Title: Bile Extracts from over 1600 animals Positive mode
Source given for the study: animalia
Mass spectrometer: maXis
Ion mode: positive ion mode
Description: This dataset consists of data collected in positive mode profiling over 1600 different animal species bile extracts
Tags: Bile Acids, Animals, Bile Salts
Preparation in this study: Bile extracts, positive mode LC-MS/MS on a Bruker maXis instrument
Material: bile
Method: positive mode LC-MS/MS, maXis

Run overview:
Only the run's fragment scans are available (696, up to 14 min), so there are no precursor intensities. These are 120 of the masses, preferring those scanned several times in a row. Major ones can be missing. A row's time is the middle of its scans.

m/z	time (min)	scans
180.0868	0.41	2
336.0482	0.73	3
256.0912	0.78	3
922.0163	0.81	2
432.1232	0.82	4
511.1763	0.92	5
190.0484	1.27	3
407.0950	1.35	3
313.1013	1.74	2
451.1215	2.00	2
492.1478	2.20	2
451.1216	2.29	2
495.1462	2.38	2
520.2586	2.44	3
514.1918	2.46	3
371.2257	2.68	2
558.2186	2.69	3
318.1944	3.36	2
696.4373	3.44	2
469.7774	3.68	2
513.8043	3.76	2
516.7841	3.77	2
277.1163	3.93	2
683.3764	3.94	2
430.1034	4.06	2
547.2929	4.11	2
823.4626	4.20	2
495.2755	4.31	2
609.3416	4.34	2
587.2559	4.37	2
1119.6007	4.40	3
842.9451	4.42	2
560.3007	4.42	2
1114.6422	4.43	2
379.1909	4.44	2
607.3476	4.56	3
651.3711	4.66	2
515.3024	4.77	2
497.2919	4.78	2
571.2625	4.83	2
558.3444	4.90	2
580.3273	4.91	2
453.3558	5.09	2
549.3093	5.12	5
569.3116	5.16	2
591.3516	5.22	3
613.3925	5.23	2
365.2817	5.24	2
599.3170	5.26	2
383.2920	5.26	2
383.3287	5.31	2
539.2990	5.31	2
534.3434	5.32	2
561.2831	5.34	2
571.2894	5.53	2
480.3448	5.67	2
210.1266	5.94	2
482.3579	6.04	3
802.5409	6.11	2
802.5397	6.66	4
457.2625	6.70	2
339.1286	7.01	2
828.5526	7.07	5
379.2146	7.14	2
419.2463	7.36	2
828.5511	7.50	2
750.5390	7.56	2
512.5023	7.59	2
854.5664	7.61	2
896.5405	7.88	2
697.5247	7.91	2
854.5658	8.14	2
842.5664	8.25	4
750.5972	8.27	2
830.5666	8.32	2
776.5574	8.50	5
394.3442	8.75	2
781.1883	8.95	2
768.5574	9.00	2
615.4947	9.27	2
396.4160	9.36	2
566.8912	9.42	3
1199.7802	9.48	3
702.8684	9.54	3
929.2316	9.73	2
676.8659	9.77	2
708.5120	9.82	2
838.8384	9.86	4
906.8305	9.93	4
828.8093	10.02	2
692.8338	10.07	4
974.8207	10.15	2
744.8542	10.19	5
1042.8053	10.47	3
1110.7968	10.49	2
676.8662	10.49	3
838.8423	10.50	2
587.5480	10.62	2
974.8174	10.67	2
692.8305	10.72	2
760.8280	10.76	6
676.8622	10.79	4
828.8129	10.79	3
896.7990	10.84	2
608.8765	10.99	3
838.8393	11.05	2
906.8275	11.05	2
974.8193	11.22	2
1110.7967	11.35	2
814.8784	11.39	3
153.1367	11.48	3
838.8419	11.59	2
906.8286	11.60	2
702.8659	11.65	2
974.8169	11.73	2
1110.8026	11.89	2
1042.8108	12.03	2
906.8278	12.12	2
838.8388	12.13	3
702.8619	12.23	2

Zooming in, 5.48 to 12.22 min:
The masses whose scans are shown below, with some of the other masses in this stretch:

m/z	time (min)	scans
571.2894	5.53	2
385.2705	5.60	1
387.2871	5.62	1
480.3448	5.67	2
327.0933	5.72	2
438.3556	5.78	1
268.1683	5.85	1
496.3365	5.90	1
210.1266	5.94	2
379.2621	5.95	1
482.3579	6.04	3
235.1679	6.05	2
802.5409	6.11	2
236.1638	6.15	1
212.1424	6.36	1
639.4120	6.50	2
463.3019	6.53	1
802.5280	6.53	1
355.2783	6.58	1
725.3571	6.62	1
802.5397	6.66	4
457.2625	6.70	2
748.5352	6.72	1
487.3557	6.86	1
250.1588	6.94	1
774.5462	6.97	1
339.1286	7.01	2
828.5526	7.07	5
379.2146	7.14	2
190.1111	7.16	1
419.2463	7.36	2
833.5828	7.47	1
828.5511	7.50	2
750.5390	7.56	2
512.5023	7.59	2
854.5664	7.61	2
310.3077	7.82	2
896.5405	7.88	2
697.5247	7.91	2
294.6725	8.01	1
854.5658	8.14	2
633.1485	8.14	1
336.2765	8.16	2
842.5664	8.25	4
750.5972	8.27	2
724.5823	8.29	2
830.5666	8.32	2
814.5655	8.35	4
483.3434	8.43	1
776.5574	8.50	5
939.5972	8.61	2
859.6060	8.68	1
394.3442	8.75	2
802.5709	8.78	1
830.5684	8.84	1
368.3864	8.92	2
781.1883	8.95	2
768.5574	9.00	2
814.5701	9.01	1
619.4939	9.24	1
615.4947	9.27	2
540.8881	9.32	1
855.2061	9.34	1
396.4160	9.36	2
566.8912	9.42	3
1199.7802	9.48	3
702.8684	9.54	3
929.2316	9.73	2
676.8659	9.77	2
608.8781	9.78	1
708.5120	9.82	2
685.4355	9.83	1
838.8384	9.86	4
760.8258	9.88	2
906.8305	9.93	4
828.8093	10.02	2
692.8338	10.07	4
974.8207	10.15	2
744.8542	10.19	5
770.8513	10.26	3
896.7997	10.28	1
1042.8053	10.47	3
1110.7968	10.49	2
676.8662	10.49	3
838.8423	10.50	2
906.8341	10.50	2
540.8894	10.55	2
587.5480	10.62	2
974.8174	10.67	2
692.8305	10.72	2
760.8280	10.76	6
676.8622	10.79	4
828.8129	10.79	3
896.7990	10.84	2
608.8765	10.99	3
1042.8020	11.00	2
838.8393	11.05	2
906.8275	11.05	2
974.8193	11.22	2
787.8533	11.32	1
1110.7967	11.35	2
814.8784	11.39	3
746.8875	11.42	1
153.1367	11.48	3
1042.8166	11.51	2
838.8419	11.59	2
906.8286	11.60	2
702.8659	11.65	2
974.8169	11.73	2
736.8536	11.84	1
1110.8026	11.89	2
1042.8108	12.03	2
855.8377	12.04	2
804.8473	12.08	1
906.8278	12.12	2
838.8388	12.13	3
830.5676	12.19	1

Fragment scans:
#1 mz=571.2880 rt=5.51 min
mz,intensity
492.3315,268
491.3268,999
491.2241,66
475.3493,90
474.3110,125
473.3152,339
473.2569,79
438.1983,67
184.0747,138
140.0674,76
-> Composition C27H48NaO9S+; not identified further. This ion alone may not settle the call. Some main peaks are unassigned, so the spectrum may be mixed.

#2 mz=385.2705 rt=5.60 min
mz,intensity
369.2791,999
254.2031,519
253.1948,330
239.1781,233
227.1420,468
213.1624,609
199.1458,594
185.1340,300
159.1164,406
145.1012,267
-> Ion formula probably C25H37O3+. Confidence 0.52.
Assigned peaks: 253.1948 C19H25+ | 239.1781 C18H23+ | 227.1420 C16H19O+ | 213.1624 C16H21+ | 185.1340 C14H17+ | 159.1164 C12H15+ | 145.1012 C11H13+

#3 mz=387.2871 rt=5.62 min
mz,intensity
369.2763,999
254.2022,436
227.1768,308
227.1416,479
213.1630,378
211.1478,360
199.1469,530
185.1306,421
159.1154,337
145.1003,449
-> Composition C25H39O3+; not identified further. Confidence 1.00. Class: Steroids and steroid derivatives.
Assigned peaks: 369.2763 C25H37O2+ loss of H2O | 227.1768 C17H23+ | 227.1416 C16H19O+ | 213.1630 C16H21+ | 211.1478 C16H19+ | 199.1469 C15H19+ | 185.1306 C14H17+ | 159.1154 C12H15+ | 145.1003 C11H13+

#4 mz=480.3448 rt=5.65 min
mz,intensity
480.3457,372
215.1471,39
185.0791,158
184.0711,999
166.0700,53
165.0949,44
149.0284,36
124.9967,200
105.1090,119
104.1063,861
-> Composition C24H51NO6P+; not identified further.

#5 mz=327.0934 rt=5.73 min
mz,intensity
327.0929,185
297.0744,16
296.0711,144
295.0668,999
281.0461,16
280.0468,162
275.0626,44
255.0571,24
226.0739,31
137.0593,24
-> C15H14F3N2O3+; most likely C15H13F3N2O3 as [M+H]+. No structure assigned. Confidence 0.74.
Assigned peaks: 327.0929 precursor | 295.0668 C14H10F3N2O2+ loss of CH4O
Possible structures for C15H13F3N2O3 [M+H]+ (probability): COC(=O)c1cccnc1Nc1ccc(OC)c(C(F)(F)F)c1 (0.46) | other (0.54)

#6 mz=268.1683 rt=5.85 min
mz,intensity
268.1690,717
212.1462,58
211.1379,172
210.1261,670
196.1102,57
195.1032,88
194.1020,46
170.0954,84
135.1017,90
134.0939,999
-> Ion formula probably C18H22NO+. This ion alone may not settle the call.

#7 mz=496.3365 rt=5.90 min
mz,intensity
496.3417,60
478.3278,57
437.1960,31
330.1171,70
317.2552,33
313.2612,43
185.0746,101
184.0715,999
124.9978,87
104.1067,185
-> [M+H]+ of LPC 16:0, C24H50NO7P (rule-based lipid annotation). Branching and the place of the chain on the backbone are not determined.
Assigned peaks: 496.3417 precursor | 478.3278 C24H49NO6P+ loss of H2O | 184.0715 C5H15NO4P+ | 104.1067 C5H14NO+

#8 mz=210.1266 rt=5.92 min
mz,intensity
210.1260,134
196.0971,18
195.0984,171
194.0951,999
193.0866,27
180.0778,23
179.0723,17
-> C15H16N+; most likely C15H15N as [M+H]+. No structure assigned. Confidence 0.84.
Assigned peaks: 210.1260 precursor | 194.0951 C14H12N+ loss of CH4
Possible structures for C15H15N [M+H]+ (probability): 9,9-dimethyl-10H-acridine, CC1(C)c2ccccc2Nc2ccccc21 (0.23) | 1,1,2-Trimethyl-1H-benzo[e]indole, CC1=Nc2ccc3ccccc3c2C1(C)C (0.05) | other (0.72)

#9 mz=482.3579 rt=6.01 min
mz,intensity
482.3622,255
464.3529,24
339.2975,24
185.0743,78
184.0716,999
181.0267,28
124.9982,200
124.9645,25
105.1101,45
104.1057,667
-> Likely the lipid LPC O-16:0 (C24H52NO6P, [M+H]+). Confidence 0.87.
Assigned peaks: 482.3622 precursor | 184.0716 C5H15NO4P+ | 124.9982 C2H6O4P+ | 104.1057 C5H14NO+

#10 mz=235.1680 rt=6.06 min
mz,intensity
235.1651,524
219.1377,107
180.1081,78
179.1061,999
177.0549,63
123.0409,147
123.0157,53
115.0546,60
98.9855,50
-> Neutral losses: C4H8 to 179.1061. Formula candidates: C15H23O2+, score 0.37.

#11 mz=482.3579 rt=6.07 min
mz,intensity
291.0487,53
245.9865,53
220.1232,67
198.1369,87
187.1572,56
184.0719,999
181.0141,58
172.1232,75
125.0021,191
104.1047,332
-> Likely the lipid LPC O-16:0 (C24H52NO6P, [M+H]+). Confidence 0.73.
Assigned peaks: 184.0719 C5H15NO4P+

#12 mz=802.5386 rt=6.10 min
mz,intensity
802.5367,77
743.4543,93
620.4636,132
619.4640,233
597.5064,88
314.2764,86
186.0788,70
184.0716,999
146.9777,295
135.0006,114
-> C46H77NO8P+; most likely C46H78NO9P as [M+H-H2O]+. No structure assigned. Confidence 0.71.
Assigned peaks: 802.5367 precursor | 184.0716 C5H15NO4P+

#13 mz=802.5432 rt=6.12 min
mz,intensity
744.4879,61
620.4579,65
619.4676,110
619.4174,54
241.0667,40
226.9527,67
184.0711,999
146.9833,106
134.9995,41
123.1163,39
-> Ion formula probably C46H77NO8P+. This scan alone may not settle the call. Confidence 0.70.
Assigned peaks: 744.4879 C43H71NO7P+ loss of C3H6O | 146.9833 C4H4O4P+

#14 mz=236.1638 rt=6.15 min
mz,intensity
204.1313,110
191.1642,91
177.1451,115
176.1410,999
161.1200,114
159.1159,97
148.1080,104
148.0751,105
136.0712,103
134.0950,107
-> C14H22NO2+; most likely C14H21NO2 as [M+H]+. No structure assigned. Some main peaks are unassigned, so the spectrum may be mixed.

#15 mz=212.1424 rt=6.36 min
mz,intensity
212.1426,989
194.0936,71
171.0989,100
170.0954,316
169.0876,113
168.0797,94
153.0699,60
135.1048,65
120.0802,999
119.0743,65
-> [M+H]+ of C15H17N; best candidate, uncertain: N-phenyl-4-propan-2-ylaniline, CC(C)c1ccc(Nc2ccccc2)cc1. Confidence 0.65. Class: Benzene and substituted derivatives.
Assigned peaks: 212.1426 precursor | 170.0954 C12H12N+ loss of C3H6 | 168.0797 C12H10N+ loss of C3H8 | 153.0699 C12H9+ loss of C3H9N | 120.0802 C8H10N+ loss of C7H8
Possible structures for C15H17N [M+H]+ (probability): N-phenyl-4-propan-2-ylaniline, CC(C)c1ccc(Nc2ccccc2)cc1 (0.65) | other (0.35)

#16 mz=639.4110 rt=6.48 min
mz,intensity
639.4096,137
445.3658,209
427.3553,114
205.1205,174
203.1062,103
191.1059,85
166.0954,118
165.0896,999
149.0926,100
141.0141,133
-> Ion formula probably C35H59O10+. Confidence 0.68.
Assigned peaks: 639.4096 precursor | 445.3658 C29H49O3+ | 427.3553 C29H47O2+ | 205.1205 C13H17O2+ | 203.1062 C13H15O2+ | 191.1059 C12H15O2+ | 165.0896 C10H13O2+

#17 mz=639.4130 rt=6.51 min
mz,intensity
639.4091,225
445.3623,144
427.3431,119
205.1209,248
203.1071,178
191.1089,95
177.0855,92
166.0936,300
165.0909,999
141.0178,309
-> [M+Na]+ of C33H60O10; best candidate, uncertain: Nonoxynol-9, CCCCCCCCCc1ccc(OCCOCCOCCOCCOCCOCCOCCOCCOCCO)cc1. This ion alone may not settle the call. Confidence 0.52.
Assigned peaks: 639.4091 precursor | 445.3623 C27H50NaO3+ | 427.3431 C25H47O5+ | 203.1071 C13H15O2+ | 165.0909 C10H13O2+ | 141.0178 C6H5O4+

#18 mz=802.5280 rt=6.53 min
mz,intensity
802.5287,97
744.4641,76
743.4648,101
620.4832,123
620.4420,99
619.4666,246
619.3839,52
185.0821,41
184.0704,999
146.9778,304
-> Composition C44H78NNaO8P+; not identified further. Confidence 0.93. Class: Glycerophospholipids. This scan alone may not settle the call.
Assigned peaks: 802.5287 precursor | 743.4648 C41H69NaO8P+ loss of C3H9N | 185.0821 C9H13O4+

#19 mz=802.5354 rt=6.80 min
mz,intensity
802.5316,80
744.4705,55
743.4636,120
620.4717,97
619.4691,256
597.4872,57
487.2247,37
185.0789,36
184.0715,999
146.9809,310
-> Composition C44H78NNaO8P+; not identified further. Confidence 0.94. Class: Glycerophospholipids.
Assigned peaks: 802.5316 precursor | 743.4636 C41H69NaO8P+ loss of C3H9N | 146.9809 C2H5NaO4P+

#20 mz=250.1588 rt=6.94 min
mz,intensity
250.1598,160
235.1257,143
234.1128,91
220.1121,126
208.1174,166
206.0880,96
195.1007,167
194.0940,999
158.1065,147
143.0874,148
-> Ion formula probably C18H20N+. Some main peaks are unassigned, so the spectrum may be mixed.

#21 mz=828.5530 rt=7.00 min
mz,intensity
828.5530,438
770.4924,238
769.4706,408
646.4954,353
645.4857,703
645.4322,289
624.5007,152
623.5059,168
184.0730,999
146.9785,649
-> Ion formula probably C46H80NNaO8P+. Confidence 0.88. Class: Glycerophospholipids. This scan alone may not settle the call.
Assigned peaks: 828.5530 precursor | 769.4706 C43H71NaO8P+ loss of C3H9N

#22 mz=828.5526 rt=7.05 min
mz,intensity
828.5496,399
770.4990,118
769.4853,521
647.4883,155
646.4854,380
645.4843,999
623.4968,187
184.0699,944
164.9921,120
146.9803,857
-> Composition C46H80NNaO8P+; not identified further. Confidence 0.96. Class: Glycerophospholipids. This scan alone may not settle the call.
Assigned peaks: 828.5496 precursor | 164.9921 C2H7NaO5P+ | 146.9803 C2H5NaO4P+

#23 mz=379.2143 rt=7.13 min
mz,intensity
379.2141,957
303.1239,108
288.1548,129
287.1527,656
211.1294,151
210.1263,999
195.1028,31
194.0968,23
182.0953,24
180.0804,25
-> Ion formula probably C27H27N2+. Confidence 0.64.
Assigned peaks: 379.2141 precursor | 287.1527 C20H19N2+ loss of C7H8 | 210.1263 C15H16N+
Possible structures for C27H26N2 [M+H]+ (probability): 4-[2-(4-anilinophenyl)propan-2-yl]-N-phenylaniline, CC(C)(c1ccc(Nc2ccccc2)cc1)c1ccc(Nc2ccccc2)cc1 (0.41) | other (0.59)

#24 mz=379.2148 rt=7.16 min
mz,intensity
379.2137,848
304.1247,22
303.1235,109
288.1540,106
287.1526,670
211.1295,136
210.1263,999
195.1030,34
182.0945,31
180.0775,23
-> Ion formula probably C27H27N2+. Confidence 0.64.
Assigned peaks: 379.2137 precursor | 287.1526 C20H19N2+ loss of C7H8 | 210.1263 C15H16N+
Possible structures for C27H26N2 [M+H]+ (probability): 4-[2-(4-anilinophenyl)propan-2-yl]-N-phenylaniline, CC(C)(c1ccc(Nc2ccccc2)cc1)c1ccc(Nc2ccccc2)cc1 (0.41) | other (0.59)

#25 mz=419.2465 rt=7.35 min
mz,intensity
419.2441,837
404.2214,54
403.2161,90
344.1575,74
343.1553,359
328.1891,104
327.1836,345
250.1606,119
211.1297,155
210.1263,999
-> Ion formula probably C30H31N2+. Confidence 0.77.
Assigned peaks: 419.2441 precursor | 403.2161 C29H27N2+ loss of CH4 | 327.1836 C23H23N2+ loss of C7H8 | 250.1606 C18H20N+ | 210.1263 C15H16N+

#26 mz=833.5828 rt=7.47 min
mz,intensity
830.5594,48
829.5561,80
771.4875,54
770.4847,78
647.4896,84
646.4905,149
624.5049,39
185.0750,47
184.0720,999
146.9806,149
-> Likely the lipid PC 40:7 (C48H82NO8P, [M+H]+). The selected precursor is its M+1 isotope peak. Confidence 0.78.

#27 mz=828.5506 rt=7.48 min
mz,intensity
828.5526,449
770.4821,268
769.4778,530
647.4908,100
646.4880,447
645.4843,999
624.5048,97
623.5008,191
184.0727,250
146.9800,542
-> Composition C46H80NNaO8P+; not identified further. Confidence 0.98. Class: Glycerophospholipids.
Assigned peaks: 828.5526 precursor | 769.4778 C43H71NaO8P+ loss of C3H9N

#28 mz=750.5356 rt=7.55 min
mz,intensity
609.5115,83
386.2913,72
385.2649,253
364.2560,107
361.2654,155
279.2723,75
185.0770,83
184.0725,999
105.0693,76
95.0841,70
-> Composition C43H77NO7P+; not identified further. Confidence 0.95. Class: Glycerophospholipids. This scan alone may not settle the call.
Assigned peaks: 184.0725 C5H15NO4P+ | 105.0693 C8H9+ | 95.0841 C7H11+

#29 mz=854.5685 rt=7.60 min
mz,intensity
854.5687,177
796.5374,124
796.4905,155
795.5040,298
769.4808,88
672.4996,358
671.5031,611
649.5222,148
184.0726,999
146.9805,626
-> Composition C48H82NNaO8P+; not identified further. Confidence 0.97. Class: Glycerophospholipids.
Assigned peaks: 854.5687 precursor | 796.4905 C44H72NNaO8P+ loss of C4H10 | 769.4808 C43H71NaO8P+ loss of C5H11N | 146.9805 C2H5NaO4P+

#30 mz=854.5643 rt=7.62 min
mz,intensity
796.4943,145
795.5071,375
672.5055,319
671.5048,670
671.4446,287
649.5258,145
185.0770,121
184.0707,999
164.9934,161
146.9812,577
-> Ion formula probably C50H81NO8P+.

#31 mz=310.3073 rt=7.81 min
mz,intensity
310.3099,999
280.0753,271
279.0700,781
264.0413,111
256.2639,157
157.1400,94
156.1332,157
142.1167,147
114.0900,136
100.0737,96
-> Ion formula probably C20H40NO+. This scan alone may not settle the call. Some main peaks are unassigned, so the spectrum may be mixed.

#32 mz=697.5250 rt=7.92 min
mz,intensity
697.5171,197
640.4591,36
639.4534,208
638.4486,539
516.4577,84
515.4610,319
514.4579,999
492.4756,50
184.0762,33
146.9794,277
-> C37H75N2NaO6P+; most likely C37H75N2O6P as [M+Na]+. No structure assigned. Confidence 0.98. Class: Sphingolipids.
Assigned peaks: 697.5171 precursor | 638.4486 C34H66NNaO6P+ loss of C3H9N

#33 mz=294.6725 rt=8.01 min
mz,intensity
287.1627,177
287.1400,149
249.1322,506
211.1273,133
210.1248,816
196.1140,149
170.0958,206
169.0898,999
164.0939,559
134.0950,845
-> No annotation.

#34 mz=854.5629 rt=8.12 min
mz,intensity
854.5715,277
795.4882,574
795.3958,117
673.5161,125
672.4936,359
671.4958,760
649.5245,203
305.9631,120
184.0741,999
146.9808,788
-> Ion formula probably C48H82NNaO8P+. This ion alone may not settle the call. Confidence 0.65.
Assigned peaks: 854.5715 precursor | 795.4882 C45H73NaO8P+ loss of C3H9N | 146.9808 C2H5NaO4P+

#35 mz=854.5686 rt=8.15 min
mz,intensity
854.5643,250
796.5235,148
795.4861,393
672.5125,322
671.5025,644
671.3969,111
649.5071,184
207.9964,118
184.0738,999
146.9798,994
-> Ion formula probably C50H81NO8P+. Confidence 0.56.
Assigned peaks: 854.5643 precursor | 796.5235 C47H75NO7P+ loss of C3H6O

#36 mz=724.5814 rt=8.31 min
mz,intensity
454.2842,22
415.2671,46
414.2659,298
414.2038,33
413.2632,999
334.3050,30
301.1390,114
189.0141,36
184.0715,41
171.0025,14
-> C44H79NNaO5+; most likely C44H79NO5 as [M+Na]+. No structure assigned. This scan alone may not settle the call. Confidence 0.83.
Assigned peaks: 413.2632 C24H38NaO4+ | 301.1390 C16H22NaO4+ | 184.0715 C10H11NNaO+
Possible structures for C44H79NO5 [M+Na]+ (probability): Aramchol, CCCCCCCCCCCCCCCCCCCC(=O)NC1CCC2(C)C(C1)CC(O)C1C2CC(O)C2(C)C(C(C)CCC(=O)O)CCC12 (0.38) | other (0.62)

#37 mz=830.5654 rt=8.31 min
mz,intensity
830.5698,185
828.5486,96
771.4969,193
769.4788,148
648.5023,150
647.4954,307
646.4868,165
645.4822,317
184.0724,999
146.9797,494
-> Composition C46H82NNaO8P+; not identified further. Confidence 0.94. Class: Glycerophospholipids.
Assigned peaks: 830.5698 precursor | 771.4969 C43H73NaO8P+ loss of C3H9N

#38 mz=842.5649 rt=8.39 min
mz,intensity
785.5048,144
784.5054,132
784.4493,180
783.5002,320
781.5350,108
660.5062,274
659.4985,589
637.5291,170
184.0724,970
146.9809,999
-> Ion formula probably C47H82NNaO8P+. Confidence 0.59.
Assigned peaks: 785.5048 C44H75NaO8P+ loss of C3H7N | 146.9809 C2H5NaO4P+

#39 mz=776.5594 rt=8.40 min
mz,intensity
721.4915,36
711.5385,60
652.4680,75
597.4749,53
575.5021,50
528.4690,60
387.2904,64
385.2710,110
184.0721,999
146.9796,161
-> Ion formula probably C45H79NO7P+. Confidence 0.63. Class: Glycerophospholipids.
Assigned peaks: 652.4680 C37H67NO6P+ | 575.5021 C37H67O4+ | 387.2904 C25H39O3+ | 184.0721 C5H15NO4P+

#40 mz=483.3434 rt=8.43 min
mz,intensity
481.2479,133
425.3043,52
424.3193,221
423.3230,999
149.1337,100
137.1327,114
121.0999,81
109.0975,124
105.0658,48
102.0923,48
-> Ion formula probably C26H47N2O6+. This ion alone may not settle the call. Confidence 0.59.
Assigned peaks: 425.3043 C23H41N2O5+ loss of C3H6O | 423.3230 C24H43N2O4+ loss of C2H4O2 | 149.1337 C11H17+ | 137.1327 C10H17+ | 121.0999 C9H13+ | 105.0658 C3H9N2O2+ | 102.0923 C5H12NO+

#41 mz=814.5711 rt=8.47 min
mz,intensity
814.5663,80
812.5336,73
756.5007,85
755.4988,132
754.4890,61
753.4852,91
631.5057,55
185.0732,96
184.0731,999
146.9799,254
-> Ion formula probably C48H81NO7P+. This ion alone may not settle the call. Confidence 0.65.
Assigned peaks: 814.5663 precursor | 756.5007 C44H71NO7P+ loss of C4H10 | 755.4988 C45H72O7P+ loss of C3H9N | 184.0731 C5H15NO4P+

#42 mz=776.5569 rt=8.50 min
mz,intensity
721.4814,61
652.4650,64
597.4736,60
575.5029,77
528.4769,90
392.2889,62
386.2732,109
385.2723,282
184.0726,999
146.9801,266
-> Composition C45H79NO7P+; not identified further. Confidence 0.94. Class: Glycerophospholipids.
Assigned peaks: 652.4650 C37H67NO6P+ | 575.5029 C37H67O4+ | 528.4769 C35H62NO2+ | 392.2889 C20H43NO4P+ | 184.0726 C5H15NO4P+

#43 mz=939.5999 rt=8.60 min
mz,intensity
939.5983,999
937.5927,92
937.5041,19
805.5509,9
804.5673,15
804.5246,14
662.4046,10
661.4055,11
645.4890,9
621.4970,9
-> Ion formula probably C49H89NaO13P+. This scan alone may not settle the call.

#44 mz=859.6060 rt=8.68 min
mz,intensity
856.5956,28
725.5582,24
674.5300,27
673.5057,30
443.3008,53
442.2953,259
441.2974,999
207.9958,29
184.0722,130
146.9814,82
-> Composition C52H84NaO8+; not identified further. Confidence 0.99. Class: Benzene and substituted derivatives.

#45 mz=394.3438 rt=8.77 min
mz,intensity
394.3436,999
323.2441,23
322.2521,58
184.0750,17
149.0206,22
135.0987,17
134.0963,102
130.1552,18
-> [M+H]+ of C28H43N; best candidate, uncertain: DODPA, CC(C)(C)CC(C)(C)c1ccc(Nc2ccc(C(C)(C)CC(C)(C)C)cc2)cc1. Confidence 0.58. Class: Benzene and substituted derivatives.
Assigned peaks: 394.3436 precursor | 322.2521 C23H32N+ loss of C5H12 | 134.0963 C9H12N+
Possible structures for C28H43N [M+H]+ (probability): DODPA, CC(C)(C)CC(C)(C)c1ccc(Nc2ccc(C(C)(C)CC(C)(C)C)cc2)cc1 (0.58) | CCC(C)(C)C(C)(C)c1ccc(Nc2ccc(C(C)(C)C(C)(C)CC)cc2)cc1 (0.05) | CCCCCC(C)(C)c1ccc(Nc2ccc(C(C)(C)CCCCC)cc2)cc1 (0.04) | CCCC(C)C(C)(C)c1ccc(Nc2ccc(C(C)(C)C(C)CCC)cc2)cc1 (0.03) | other (0.30)

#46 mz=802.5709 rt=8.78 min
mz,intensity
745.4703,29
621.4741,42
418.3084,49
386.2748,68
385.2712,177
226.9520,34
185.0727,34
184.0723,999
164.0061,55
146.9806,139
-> Ion formula probably C47H81NO7P+. Confidence 0.78. Class: Glycerophospholipids.
Assigned peaks: 184.0723 C5H15NO4P+

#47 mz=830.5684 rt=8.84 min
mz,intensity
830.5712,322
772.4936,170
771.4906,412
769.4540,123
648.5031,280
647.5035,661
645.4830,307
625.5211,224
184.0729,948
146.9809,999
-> Composition C46H82NNaO8P+; not identified further. Confidence 0.94. Class: Glycerophospholipids.
Assigned peaks: 830.5712 precursor | 771.4906 C43H73NaO8P+ loss of C3H9N | 146.9809 C2H5NaO4P+

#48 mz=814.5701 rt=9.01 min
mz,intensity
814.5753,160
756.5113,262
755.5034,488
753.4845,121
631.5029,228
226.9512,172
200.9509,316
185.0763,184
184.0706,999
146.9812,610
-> Ion formula probably C48H81NO7P+. This ion alone may not settle the call.

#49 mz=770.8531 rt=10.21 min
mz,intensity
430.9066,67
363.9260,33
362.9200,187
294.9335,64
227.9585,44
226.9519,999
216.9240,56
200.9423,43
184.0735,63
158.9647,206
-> Reads as salt cluster ion. This scan alone may not settle the call. Confidence 0.88.

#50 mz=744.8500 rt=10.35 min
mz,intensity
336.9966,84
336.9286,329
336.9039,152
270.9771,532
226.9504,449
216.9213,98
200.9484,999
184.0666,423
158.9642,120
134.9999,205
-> Likely salt cluster ion: C9H11N2O22Na9K+. Confidence 0.62.

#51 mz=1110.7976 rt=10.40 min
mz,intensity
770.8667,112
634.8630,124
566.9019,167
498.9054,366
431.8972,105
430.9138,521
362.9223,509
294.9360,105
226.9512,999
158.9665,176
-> Likely salt cluster ion: C16H12O28F6Na15+. This scan alone may not settle the call. Confidence 0.88.

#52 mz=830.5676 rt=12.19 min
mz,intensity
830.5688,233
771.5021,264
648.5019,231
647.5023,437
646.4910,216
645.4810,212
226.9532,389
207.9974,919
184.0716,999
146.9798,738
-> A weak lead: PC 40:8, C48H80NO8P, [M+H]+.

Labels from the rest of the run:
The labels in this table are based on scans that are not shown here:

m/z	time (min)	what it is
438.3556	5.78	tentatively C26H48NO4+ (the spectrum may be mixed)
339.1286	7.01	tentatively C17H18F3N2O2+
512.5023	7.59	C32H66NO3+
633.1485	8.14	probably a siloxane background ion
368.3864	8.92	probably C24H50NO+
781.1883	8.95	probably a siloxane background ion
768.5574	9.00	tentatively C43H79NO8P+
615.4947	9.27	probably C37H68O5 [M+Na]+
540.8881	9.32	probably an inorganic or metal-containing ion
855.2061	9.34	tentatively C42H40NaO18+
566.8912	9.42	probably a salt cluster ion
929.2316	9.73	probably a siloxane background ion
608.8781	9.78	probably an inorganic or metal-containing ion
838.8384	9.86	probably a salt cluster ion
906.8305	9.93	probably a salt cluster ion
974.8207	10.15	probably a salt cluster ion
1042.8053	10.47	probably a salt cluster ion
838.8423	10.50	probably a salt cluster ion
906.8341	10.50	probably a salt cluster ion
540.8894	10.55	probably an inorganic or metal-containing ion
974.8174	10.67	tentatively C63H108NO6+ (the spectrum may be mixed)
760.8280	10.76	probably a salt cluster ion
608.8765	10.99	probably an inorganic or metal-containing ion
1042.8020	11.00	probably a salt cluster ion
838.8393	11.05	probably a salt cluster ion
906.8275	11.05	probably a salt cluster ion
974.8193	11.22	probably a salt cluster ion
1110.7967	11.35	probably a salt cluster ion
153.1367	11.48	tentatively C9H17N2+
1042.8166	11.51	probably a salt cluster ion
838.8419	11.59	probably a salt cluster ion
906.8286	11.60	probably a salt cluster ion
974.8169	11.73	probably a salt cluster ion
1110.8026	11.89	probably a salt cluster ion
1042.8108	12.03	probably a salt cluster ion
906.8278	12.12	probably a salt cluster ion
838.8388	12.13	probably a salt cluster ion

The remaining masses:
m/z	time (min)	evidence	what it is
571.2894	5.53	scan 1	probably C27H48NaO9S+ (the spectrum may be mixed)
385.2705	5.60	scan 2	tentatively C25H37O3+
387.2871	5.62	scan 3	C25H39O3+
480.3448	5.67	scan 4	probably C24H51NO6P+
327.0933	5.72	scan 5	probably C15H13F3N2O3 [M+H]+
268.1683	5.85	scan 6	tentatively C18H22NO+
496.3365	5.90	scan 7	LPC 16:0, C24H50NO7P [M+H]+
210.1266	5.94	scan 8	probably C15H15N [M+H]+
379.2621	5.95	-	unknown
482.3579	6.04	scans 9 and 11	likely LPC O-16:0, C24H52NO6P [M+H]+
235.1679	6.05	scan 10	unknown
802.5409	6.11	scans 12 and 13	probably C46H78NO9P [M+H-H2O]+
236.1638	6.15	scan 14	probably C14H21NO2 [M+H]+ (the spectrum may be mixed)
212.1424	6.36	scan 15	tentatively N-phenyl-4-propan-2-ylaniline, C15H17N [M+H]+, usually a lab contaminant
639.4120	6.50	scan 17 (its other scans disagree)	tentatively Nonoxynol-9, C33H60O10 [M+Na]+, usually a lab contaminant
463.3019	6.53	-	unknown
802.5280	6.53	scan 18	probably C44H78NNaO8P+
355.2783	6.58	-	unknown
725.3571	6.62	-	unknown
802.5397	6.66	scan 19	C44H78NNaO8P+
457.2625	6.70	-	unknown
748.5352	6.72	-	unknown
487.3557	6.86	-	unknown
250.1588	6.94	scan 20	tentatively C18H20N+ (the spectrum may be mixed)
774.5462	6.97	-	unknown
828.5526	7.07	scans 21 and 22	tentatively C46H80NNaO8P+
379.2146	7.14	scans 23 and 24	tentatively C27H27N2+
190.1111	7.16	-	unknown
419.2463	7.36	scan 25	tentatively C30H31N2+
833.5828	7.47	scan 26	perhaps an isotope peak of C48H83NO8P+
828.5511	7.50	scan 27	C46H80NNaO8P+
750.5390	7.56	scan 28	probably C43H77NO7P+
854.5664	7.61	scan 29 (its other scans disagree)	C48H82NNaO8P+
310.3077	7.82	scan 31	tentatively C20H40NO+ (the spectrum may be mixed)
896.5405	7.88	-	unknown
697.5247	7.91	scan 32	probably C37H75N2O6P [M+Na]+
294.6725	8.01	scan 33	unknown
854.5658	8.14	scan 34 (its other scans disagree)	tentatively C48H82NNaO8P+
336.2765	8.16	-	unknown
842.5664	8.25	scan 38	tentatively C47H82NNaO8P+
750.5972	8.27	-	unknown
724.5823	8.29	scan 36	probably C44H79NO5 [M+Na]+
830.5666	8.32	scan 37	C46H82NNaO8P+
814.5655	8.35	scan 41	tentatively C48H81NO7P+
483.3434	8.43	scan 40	tentatively C26H47N2O6+
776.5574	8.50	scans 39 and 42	tentatively C45H79NO7P+
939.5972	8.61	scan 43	tentatively C49H89NaO13P+
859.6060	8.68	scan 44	C52H84NaO8+
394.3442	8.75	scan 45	tentatively DODPA, C28H43N [M+H]+, usually a lab contaminant
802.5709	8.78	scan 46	tentatively C47H81NO7P+
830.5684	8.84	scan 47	C46H82NNaO8P+
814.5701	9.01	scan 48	tentatively C48H81NO7P+
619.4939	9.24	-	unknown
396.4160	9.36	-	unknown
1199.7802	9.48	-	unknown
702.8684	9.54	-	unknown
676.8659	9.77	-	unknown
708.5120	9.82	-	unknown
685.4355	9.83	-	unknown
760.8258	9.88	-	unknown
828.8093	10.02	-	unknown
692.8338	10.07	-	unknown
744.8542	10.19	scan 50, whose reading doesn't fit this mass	unknown
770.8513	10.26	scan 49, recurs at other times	probably a salt cluster ion (perhaps background, or a peak's tail)
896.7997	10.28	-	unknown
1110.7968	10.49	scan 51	probably a salt cluster ion
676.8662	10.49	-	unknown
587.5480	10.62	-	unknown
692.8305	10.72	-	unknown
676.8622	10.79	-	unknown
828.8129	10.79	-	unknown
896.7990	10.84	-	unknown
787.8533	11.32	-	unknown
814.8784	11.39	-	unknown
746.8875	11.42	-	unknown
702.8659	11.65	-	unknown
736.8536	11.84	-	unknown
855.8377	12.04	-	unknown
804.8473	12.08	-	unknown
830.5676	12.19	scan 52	tentatively PC 40:8, C48H80NO8P [M+H]+